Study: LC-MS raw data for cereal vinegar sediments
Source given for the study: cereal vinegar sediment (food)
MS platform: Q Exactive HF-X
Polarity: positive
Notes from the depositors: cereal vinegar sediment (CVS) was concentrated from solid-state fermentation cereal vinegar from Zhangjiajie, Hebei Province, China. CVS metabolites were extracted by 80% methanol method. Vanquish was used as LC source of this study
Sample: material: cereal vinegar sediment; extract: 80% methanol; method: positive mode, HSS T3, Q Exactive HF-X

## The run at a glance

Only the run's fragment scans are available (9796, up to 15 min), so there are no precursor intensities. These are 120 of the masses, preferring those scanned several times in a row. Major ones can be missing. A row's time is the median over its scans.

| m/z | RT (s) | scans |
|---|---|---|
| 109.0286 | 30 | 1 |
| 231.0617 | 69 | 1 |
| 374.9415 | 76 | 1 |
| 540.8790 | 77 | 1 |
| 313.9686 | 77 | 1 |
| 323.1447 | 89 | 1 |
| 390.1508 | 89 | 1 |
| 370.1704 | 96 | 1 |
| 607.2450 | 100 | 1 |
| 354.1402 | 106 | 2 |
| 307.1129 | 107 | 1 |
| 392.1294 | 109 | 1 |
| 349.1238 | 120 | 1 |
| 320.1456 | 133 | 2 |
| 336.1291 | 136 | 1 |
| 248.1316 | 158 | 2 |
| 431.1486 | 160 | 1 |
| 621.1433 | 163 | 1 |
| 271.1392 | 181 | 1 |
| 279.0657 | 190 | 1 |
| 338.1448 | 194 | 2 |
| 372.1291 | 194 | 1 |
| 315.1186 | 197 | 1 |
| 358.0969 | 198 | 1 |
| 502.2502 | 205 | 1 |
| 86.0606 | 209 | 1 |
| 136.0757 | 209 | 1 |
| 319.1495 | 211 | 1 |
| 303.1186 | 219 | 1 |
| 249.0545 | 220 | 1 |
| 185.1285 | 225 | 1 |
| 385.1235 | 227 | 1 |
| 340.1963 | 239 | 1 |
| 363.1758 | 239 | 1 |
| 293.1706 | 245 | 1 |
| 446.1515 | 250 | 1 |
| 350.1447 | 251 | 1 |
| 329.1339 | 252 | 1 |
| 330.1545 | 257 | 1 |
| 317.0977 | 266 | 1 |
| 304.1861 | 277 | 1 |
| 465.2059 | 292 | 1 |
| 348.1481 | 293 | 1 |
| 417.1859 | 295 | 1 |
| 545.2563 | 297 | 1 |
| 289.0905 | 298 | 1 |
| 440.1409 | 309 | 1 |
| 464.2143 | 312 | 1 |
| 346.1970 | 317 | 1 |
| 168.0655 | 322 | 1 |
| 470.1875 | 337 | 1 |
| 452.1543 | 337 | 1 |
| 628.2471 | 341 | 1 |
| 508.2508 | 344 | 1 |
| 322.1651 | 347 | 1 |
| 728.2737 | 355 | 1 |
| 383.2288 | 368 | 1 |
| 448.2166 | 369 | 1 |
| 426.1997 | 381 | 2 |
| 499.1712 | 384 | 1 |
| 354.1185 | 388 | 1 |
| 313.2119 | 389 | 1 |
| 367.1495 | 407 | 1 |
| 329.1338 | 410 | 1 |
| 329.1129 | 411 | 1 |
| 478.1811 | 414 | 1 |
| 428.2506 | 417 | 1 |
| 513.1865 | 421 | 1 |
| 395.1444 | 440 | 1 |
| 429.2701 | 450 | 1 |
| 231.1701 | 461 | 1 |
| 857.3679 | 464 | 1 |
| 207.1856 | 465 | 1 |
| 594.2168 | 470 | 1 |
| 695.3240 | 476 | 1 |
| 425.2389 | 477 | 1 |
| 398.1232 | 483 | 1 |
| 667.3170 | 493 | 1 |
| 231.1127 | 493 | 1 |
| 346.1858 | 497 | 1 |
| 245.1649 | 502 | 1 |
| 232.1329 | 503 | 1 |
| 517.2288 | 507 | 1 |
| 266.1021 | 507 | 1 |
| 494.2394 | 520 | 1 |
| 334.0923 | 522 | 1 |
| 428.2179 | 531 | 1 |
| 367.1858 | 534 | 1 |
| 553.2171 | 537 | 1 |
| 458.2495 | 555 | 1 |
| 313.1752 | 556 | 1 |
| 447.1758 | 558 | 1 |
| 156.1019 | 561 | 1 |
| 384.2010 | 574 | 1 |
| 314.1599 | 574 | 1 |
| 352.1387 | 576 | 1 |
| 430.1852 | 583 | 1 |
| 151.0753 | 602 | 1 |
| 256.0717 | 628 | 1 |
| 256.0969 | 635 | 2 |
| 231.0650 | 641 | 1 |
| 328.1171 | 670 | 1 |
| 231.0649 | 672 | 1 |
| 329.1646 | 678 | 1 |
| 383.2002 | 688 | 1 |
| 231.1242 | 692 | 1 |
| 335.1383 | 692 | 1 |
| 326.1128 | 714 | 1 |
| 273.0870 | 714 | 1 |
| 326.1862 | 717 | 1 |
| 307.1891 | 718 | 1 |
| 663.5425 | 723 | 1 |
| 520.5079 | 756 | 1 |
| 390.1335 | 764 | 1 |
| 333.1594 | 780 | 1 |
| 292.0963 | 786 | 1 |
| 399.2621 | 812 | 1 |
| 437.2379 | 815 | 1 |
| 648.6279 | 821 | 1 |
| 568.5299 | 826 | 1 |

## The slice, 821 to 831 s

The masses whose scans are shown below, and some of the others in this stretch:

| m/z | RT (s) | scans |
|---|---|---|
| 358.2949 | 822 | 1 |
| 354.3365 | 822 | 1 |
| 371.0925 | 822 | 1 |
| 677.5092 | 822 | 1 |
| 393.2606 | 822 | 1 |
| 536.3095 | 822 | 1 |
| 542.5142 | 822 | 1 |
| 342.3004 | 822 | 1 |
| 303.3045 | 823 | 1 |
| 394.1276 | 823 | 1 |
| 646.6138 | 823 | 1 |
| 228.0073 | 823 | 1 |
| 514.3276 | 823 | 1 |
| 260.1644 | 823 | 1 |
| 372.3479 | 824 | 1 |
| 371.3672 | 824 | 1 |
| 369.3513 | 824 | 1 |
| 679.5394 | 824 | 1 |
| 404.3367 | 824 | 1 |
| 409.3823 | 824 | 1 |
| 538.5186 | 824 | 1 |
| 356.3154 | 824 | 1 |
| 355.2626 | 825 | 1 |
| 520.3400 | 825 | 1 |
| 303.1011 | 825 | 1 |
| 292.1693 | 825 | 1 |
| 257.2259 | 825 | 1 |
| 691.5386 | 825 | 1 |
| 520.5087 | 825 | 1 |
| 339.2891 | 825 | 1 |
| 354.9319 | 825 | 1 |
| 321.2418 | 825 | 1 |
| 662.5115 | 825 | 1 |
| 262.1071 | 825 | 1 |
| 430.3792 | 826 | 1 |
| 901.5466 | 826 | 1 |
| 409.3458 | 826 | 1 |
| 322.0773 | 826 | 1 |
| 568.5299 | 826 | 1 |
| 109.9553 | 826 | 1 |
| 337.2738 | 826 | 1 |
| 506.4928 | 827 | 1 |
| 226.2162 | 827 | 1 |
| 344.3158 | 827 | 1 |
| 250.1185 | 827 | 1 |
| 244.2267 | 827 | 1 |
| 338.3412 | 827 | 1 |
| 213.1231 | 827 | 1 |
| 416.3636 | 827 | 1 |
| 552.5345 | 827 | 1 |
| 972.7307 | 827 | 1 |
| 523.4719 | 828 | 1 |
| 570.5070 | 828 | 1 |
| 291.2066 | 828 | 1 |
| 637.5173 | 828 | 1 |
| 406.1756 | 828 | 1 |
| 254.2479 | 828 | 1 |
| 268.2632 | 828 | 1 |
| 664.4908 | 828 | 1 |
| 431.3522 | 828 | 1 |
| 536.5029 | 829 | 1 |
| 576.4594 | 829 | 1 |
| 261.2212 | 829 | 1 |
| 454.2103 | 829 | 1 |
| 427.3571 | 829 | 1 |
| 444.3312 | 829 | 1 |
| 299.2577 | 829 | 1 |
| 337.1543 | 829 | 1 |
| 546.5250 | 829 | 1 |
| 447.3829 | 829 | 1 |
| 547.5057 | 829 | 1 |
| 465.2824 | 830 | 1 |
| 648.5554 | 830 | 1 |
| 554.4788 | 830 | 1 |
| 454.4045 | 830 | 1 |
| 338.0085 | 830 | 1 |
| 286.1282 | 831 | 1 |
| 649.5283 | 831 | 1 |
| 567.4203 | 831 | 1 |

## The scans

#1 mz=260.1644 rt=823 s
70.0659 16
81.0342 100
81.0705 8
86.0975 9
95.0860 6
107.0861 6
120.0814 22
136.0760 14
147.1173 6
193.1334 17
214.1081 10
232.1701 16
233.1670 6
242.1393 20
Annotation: Assigned product ions: 120.0814 C8H10N+, 81.0342 C5H5O+. Composition C16H22NO2+; not identified further.
Candidates for C16H21NO2 [M+H]+, with the chance of each:
  N-(furan-2-ylmethyl)adamantane-1-carboxamide, O=C(NCc1ccco1)C12CC3CC(CC(C3)C1)C2, p=17%
  C=C1C2(C(=O)NCc3ccco3)CCC(C2)C1(C)C, p=4%
  not listed, p=79%

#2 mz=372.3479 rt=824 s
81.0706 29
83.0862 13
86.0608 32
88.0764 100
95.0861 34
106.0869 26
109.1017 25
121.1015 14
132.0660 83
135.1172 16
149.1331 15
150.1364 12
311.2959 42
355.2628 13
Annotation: Best ion formula, uncertain: C22H46NO3+. Another ion of the same compound would help confirm this.

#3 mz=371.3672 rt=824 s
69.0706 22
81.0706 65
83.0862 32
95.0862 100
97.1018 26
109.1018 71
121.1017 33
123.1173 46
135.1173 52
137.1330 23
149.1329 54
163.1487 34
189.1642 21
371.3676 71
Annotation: Peaks explained: 149.1329 C11H17+, 109.1018 C8H13+, 95.0862 C7H11+, 81.0706 C6H9+. Composition C27H47+; not identified further.

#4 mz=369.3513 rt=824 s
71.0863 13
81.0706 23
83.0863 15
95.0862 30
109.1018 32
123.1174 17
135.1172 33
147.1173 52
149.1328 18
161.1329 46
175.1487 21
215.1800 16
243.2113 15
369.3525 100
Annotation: Composition C27H45+; not identified further.

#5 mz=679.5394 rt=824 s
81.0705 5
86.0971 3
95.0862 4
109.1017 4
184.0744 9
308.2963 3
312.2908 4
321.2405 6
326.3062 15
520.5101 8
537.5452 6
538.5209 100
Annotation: Peaks explained: 538.5209 C34H68NO3+, 520.5101 C34H66NO2+, 326.3062 C20H40NO2+, 184.0744 C5H15NO4P+. Composition C36H76N2O7P+; not identified further.

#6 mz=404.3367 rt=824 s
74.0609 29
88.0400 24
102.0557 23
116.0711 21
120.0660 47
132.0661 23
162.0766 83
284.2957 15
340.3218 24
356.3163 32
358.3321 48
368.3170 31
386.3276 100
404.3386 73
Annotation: Fragments: 386.3276 C22H44NO4+, 162.0766 C6H12NO4+. C22H46NO5+; most likely C22H45NO5 as [M+H]+. No structure assigned.

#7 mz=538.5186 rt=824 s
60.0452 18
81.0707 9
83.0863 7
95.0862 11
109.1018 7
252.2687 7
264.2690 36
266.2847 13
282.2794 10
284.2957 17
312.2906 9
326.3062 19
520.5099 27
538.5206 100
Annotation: Fragment formulas: 520.5099 C34H66NO2+, 326.3062 C20H40NO2+, 284.2957 C18H38NO+, 266.2847 C18H36N+, 264.2690 C18H34N+, 60.0452 C2H6NO+. The fragments point to ceramide: Cer 18:1;O2/16:0, C34H67NO3, [M+H]+. Double-bond positions are not determined.

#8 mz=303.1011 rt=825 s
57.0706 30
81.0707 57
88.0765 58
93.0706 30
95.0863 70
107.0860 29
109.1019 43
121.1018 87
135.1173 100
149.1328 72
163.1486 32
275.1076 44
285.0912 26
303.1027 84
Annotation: Mass differences fit H2O to 285.0912, CO to 275.1076. Formula candidates: C12H19N2O5S+, score 0.86. Top candidate: [M+H]+ of C12H18N2O5S. If C12H19N2O5S+: fragment formulas: 149.1328 C11H17+, 135.1173 C10H15+, 121.1018 C9H13+.

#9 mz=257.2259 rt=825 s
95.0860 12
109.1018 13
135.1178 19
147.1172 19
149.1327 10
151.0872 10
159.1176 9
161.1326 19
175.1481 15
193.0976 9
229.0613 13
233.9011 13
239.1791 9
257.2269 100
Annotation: Assigned ions: 161.1326 C12H17+, 147.1172 C11H15+. Composition C19H29+; not identified further.
Candidates, with the chance of each:
  Androstane-3,17-diol, CC12CCC3C(CCC4CC(O)CCC43C)C1CCC2O as [M+H-2H2O]+, p=45%
  CC12CCCC1C1CC=C3CC(O)CCC3(C)C1CC2 as [M+H-H2O]+, p=7%
  CC12CCCC=C1CCC1C2CCC2(C)C(O)CCC12 as [M+H-H2O]+, p=5%
  not listed, p=43%

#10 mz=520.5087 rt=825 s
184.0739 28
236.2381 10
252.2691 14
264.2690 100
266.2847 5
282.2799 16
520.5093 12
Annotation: Elutes with scan 7, and the two masses fit one molecule, C34H67NO3, as [M+H]+ there and [M+H-H2O]+ here. That would make the ion C34H66NO2+.

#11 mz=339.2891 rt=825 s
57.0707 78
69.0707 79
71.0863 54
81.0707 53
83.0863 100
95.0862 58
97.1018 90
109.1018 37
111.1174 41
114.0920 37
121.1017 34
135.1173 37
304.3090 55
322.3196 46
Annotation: [M+H-H2O]+ of MG 18:1, C21H40O4.

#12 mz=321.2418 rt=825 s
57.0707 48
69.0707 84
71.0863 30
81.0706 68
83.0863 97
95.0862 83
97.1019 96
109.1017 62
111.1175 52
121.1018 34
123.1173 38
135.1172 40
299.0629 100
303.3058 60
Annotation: Low-mass fragments fit 97.1019 C7H13+, 95.0862 C7H11+, 83.0863 C6H11+, 81.0706 C6H9+, 69.0707 C5H9+.

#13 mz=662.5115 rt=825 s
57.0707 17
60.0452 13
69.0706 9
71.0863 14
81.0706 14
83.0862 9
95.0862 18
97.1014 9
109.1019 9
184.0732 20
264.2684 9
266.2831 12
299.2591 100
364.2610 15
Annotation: Assigned product ions: 299.2591 C18H35O3+, 184.0732 C5H15NO4P+. C36H73NO7P+; most likely C36H72NO7P as [M+H]+. No structure assigned.

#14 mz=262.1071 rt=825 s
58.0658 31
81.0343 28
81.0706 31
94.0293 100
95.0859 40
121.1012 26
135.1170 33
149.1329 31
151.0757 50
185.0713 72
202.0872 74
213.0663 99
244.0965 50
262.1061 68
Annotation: Assigned ions: 202.0872 C12H12NO2+, 151.0757 C9H11O2+, 94.0293 C5H4NO+. C14H16NO4+; most likely C14H15NO4 as [M+H]+. No structure assigned.

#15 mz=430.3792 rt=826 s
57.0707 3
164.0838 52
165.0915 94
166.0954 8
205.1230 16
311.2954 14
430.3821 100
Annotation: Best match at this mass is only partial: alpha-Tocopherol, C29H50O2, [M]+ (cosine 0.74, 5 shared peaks).

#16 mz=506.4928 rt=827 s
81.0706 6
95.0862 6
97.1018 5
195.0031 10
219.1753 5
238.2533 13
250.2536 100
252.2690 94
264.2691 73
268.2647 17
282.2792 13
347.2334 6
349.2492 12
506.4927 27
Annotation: Fragment formulas: 268.2647 C17H34NO+, 264.2691 C18H34N+, 252.2690 C17H34N+, 250.2536 C17H32N+, 238.2533 C16H32N+, 95.0862 C7H11+. [M+H-H2O]+ of Cer 33:1;O2, C33H65NO3 (rule-based lipid annotation).

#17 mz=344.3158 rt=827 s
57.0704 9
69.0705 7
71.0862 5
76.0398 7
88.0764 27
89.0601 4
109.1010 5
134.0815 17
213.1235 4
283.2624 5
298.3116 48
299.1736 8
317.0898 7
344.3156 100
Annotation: Assigned product ions: 298.3116 C19H40NO+, 134.0815 C5H12NO3+, 88.0764 C4H10NO+, 76.0398 C2H6NO2+, 69.0705 C5H9+, 57.0704 C4H9+. C20H42NO3+; most likely C20H41NO3 as [M+H]+. No structure assigned.

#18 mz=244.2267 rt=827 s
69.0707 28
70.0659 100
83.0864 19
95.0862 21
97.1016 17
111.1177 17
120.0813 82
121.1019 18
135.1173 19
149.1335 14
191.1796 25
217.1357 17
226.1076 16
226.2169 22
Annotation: Peaks explained: 226.2169 C14H28NO+, 191.1796 C14H23+, 95.0862 C7H11+, 69.0707 C5H9+. Composition C14H30NO2+; not identified further.

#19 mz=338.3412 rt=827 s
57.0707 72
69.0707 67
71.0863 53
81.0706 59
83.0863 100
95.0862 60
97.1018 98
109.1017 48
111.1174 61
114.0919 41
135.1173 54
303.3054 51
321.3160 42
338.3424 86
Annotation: Assigned ions: 97.1018 C7H13+, 83.0863 C6H11+, 69.0707 C5H9+, 57.0707 C4H9+. Composition C22H44NO+; not identified further. Class: Fatty Acyls.

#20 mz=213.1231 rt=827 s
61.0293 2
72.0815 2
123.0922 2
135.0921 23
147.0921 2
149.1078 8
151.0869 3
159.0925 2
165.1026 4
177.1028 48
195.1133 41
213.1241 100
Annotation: Assigned product ions: 195.1133 C10H15N2O2+, 177.1028 C10H13N2O+, 135.0921 C8H11N2+. C10H17N2O3+; most likely C10H16N2O3 as [M+H]+. No structure assigned. Class: Diazines.
Candidates for C10H16N2O3 [M+H]+, with the chance of each:
  Cc1cnc(C)c(CC(O)C(O)CO)n1 (in silico), p=8%
  4-(5,6-dimethylpyrazin-2-yl)butane-1,2,3-triol, Cc1ncc(CC(O)C(O)CO)nc1C, p=7%
  Cc1cnc(CC(O)C(O)CO)c(C)n1 (in silico), p=4%
  not listed, p=81%

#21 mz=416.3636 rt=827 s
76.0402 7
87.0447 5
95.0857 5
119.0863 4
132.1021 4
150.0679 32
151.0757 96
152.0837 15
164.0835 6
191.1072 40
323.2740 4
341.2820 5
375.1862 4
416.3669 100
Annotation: Low-mass fragments fit 95.0857 C7H11+, 87.0447 C4H7O2+, 76.0402 C2H6NO2+.

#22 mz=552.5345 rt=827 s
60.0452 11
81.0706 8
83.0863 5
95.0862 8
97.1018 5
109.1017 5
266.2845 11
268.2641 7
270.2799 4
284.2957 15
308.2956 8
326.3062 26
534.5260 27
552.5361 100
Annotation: Composition C35H70NO3+; not identified further.

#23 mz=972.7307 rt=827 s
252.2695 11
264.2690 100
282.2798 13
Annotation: Peaks explained: 282.2798 C18H36NO+, 264.2690 C18H34N+, 252.2695 C17H34N+. C54H102NO13+; most likely C54H101NO13 as [M+H]+. No structure assigned. Class: Sphingolipids.

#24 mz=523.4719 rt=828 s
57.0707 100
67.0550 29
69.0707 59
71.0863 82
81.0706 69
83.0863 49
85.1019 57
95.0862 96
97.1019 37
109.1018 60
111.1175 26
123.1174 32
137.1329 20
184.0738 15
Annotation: Assigned ions: 95.0862 C7H11+, 81.0706 C6H9+, 71.0863 C5H11+, 57.0707 C4H9+. Composition C33H63O4+; not identified further. Class: Glycerolipids.

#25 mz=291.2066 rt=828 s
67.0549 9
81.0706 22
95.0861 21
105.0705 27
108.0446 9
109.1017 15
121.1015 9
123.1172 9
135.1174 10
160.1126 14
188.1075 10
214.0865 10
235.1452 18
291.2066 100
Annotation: Mass differences fit C4H8 to 235.1452. Formula candidates: C17H27N2O2+, score 0.56. Top candidate: [M+H]+ of C17H26N2O2. If C17H27N2O2+: assigned ions: 105.0705 C8H9+, 95.0861 C7H11+, 81.0706 C6H9+.

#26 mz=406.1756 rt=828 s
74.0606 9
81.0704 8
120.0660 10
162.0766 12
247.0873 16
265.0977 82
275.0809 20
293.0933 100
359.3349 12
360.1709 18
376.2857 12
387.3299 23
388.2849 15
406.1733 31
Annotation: Mass differences fit CH2O2 to 360.1709. Assigned ions: 360.1709 C22H22N3O2+, 293.0933 C17H13N2O3+, 265.0977 C16H13N2O2+, 247.0873 C16H11N2O+, 162.0766 C6H12NO4+, 120.0660 C4H10NO3+. Best ion formula, uncertain: C23H24N3O4+.
Candidates for C23H25N3O5 [M+H-H2O]+, with the chance of each:
  CCC(C)C(NC(=O)C(Cc1ccccc1)n1c(=O)[nH]c2ccccc2c1=O)C(=O)O, p=29%
  CC(C)CC(NC(=O)C(Cc1ccccc1)n1c(=O)[nH]c2ccccc2c1=O)C(=O)O, p=4%
  not listed, p=67%

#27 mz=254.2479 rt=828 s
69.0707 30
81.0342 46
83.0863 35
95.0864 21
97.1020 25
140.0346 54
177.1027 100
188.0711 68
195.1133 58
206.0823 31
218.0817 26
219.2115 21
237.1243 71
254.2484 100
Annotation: Mass differences fit H2O + NH3 to 219.2115. Composition C16H32NO+; not identified further.

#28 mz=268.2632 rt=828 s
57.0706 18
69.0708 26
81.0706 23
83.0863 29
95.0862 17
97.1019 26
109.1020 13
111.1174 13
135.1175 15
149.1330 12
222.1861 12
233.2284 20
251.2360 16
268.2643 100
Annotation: Assigned ions: 97.1019 C7H13+, 83.0863 C6H11+. Composition C17H34NO+; not identified further. Class: Fatty Acyls.

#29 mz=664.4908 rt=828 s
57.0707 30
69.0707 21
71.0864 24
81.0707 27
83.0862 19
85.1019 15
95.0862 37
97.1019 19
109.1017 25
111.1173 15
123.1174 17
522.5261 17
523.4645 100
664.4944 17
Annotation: Assigned ions: 95.0862 C7H11+, 57.0707 C4H9+. Composition C35H71NO8P+; not identified further. Class: Glycerophospholipids.

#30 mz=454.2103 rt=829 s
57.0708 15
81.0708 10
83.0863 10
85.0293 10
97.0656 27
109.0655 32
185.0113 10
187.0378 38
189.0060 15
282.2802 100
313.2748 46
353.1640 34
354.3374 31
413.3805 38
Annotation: Low-mass fragments fit 109.0655 C7H9O+, 97.0656 C6H9O+, 85.0293 C4H5O2+, 83.0863 C6H11+, 81.0708 C6H9+.

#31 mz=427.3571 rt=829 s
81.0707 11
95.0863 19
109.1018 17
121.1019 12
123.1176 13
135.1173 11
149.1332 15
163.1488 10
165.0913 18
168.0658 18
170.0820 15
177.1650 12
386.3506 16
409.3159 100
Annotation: Peaks explained: 165.0913 C10H13O2+, 109.1018 C8H13+, 95.0863 C7H11+. Best ion formula, uncertain: C29H47O2+.

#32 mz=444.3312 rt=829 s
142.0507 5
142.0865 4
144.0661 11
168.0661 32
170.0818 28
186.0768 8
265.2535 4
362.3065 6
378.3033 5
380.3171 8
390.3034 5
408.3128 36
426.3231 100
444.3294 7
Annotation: Fragment formulas: 426.3231 C24H44NO5+, 408.3128 C24H42NO4+, 168.0661 C8H10NO3+. Composition C24H46NO6+; not identified further.

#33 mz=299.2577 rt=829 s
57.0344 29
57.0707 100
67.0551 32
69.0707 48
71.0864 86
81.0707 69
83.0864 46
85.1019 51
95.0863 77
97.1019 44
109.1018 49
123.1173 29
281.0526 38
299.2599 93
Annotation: Assigned ions: 109.1018 C8H13+, 95.0863 C7H11+, 85.1019 C6H13+, 81.0707 C6H9+, 71.0864 C5H11+, 57.0707 C4H9+. C18H35O3+; most likely C18H34O3 as [M+H]+. No structure assigned.
Candidates for C18H34O3 [M+H]+, with the chance of each:
  9-Oxooctadecanoic acid, CCCCCCCCCC(=O)CCCCCCCC(=O)O, p=46%
  10-Oxooctadecanoic acid, CCCCCCCCC(=O)CCCCCCCCC(=O)O, p=5%
  FA 18:1+1O, CCCCCCCCC1OC1CCCCCCCC(=O)O, p=4%
  not listed, p=45%

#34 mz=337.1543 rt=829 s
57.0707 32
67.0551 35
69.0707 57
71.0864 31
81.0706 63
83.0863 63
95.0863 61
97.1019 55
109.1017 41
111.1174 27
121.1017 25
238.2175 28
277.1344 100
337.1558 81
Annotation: Mass differences fit C2H4O2 to 277.1344. Formula candidates: C20H21N2O3+, score 0.69. Top candidate: [M+H]+ of C20H20N2O3. If C20H21N2O3+: fragments: 277.1344 C18H17N2O+, 95.0863 C7H11+, 83.0863 C6H11+, 81.0706 C6H9+.

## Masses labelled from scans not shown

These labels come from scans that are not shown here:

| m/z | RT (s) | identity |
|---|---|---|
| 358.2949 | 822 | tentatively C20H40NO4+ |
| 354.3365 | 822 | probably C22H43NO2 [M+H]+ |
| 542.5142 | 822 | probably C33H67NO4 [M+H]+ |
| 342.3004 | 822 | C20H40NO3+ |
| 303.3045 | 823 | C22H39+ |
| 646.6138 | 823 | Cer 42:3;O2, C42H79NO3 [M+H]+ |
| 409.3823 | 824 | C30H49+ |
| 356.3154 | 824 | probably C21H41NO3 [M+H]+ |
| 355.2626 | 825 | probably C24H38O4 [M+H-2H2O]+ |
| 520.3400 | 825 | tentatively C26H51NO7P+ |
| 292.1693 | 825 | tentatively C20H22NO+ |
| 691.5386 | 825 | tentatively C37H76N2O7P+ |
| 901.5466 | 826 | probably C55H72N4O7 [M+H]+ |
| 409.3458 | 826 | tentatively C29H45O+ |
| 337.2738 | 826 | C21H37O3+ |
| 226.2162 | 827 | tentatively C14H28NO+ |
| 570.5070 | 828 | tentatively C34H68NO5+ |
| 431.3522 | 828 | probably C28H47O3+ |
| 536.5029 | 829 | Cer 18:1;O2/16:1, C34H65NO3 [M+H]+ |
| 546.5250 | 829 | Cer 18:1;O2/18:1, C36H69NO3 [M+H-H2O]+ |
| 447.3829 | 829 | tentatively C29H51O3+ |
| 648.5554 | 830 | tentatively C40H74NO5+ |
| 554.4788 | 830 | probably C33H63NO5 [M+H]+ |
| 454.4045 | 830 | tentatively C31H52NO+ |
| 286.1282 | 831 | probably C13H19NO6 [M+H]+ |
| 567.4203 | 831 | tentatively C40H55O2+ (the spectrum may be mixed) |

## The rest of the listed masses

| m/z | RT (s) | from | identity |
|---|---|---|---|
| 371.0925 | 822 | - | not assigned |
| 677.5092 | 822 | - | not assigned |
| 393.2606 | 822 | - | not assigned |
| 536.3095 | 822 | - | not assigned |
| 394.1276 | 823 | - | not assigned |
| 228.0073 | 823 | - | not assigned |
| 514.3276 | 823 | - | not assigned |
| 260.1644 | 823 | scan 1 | C16H22NO2+ |
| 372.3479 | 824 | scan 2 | tentatively C22H46NO3+ |
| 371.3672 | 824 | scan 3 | C27H47+ |
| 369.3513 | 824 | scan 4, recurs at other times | C27H45+ (perhaps background, or a peak's tail) |
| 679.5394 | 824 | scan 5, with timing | probably [M+NH4]+ of the molecule that gives 662.5115 (C36H72NO7P) |
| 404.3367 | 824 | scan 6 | probably C22H45NO5 [M+H]+ |
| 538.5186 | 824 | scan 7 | Cer 18:1;O2/16:0, C34H67NO3 [M+H]+ |
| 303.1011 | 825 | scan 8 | not assigned |
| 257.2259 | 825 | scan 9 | C19H29+ |
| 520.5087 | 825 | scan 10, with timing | probably [M+H-H2O]+ of the molecule that gives 538.5186 (Cer 18:1;O2/16:0) |
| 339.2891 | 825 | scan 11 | MG 18:1, C21H40O4 [M+H-H2O]+ |
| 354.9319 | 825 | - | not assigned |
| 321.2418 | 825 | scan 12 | not assigned |
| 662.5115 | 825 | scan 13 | probably C36H72NO7P [M+H]+ |
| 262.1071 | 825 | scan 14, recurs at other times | probably C14H15NO4 [M+H]+ (perhaps background, or a peak's tail) |
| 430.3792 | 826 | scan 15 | not assigned |
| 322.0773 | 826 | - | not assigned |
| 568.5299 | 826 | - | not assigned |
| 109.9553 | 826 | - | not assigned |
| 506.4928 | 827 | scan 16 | Cer 33:1;O2, C33H65NO3 [M+H-H2O]+ |
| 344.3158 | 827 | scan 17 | probably C20H41NO3 [M+H]+ |
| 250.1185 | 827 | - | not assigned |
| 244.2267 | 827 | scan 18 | C14H30NO2+ |
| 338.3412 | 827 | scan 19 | C22H44NO+ |
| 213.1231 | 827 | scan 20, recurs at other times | probably C10H16N2O3 [M+H]+ (perhaps background, or a peak's tail) |
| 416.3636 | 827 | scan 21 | not assigned |
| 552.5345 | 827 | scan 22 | C35H70NO3+ |
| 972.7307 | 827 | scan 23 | probably C54H101NO13 [M+H]+ |
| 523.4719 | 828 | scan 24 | C33H63O4+ |
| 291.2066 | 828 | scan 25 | not assigned |
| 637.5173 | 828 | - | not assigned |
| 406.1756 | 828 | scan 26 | tentatively C23H24N3O4+ |
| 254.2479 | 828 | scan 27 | probably C16H32NO+ |
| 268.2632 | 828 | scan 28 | C17H34NO+ |
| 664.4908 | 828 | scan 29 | C35H71NO8P+ |
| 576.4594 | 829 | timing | probably [M+Na]+ of the molecule that gives 554.4788 (C33H63NO5) |
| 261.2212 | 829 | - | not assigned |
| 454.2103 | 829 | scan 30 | not assigned |
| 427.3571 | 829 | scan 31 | tentatively C29H47O2+ |
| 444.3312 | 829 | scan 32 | C24H46NO6+ |
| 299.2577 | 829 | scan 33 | probably C18H34O3 [M+H]+ |
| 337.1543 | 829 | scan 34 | not assigned |
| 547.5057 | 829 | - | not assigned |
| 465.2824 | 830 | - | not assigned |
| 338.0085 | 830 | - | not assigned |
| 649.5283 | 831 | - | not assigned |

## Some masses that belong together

- At 824 s, 2 masses probably come from one molecule, Cer 18:1;O2/16:0 (C34H67NO3): 538.5186 [M+H]+ and 520.5087 [M+H-H2O]+.
- At 825 s, 2 masses probably come from one molecule, C36H72NO7P: 662.5115 [M+H]+ and 679.5394 [M+NH4]+.
- At 830 s, 2 masses probably come from one molecule, C33H63NO5: 554.4788 [M+H]+ and 576.4594 [M+Na]+.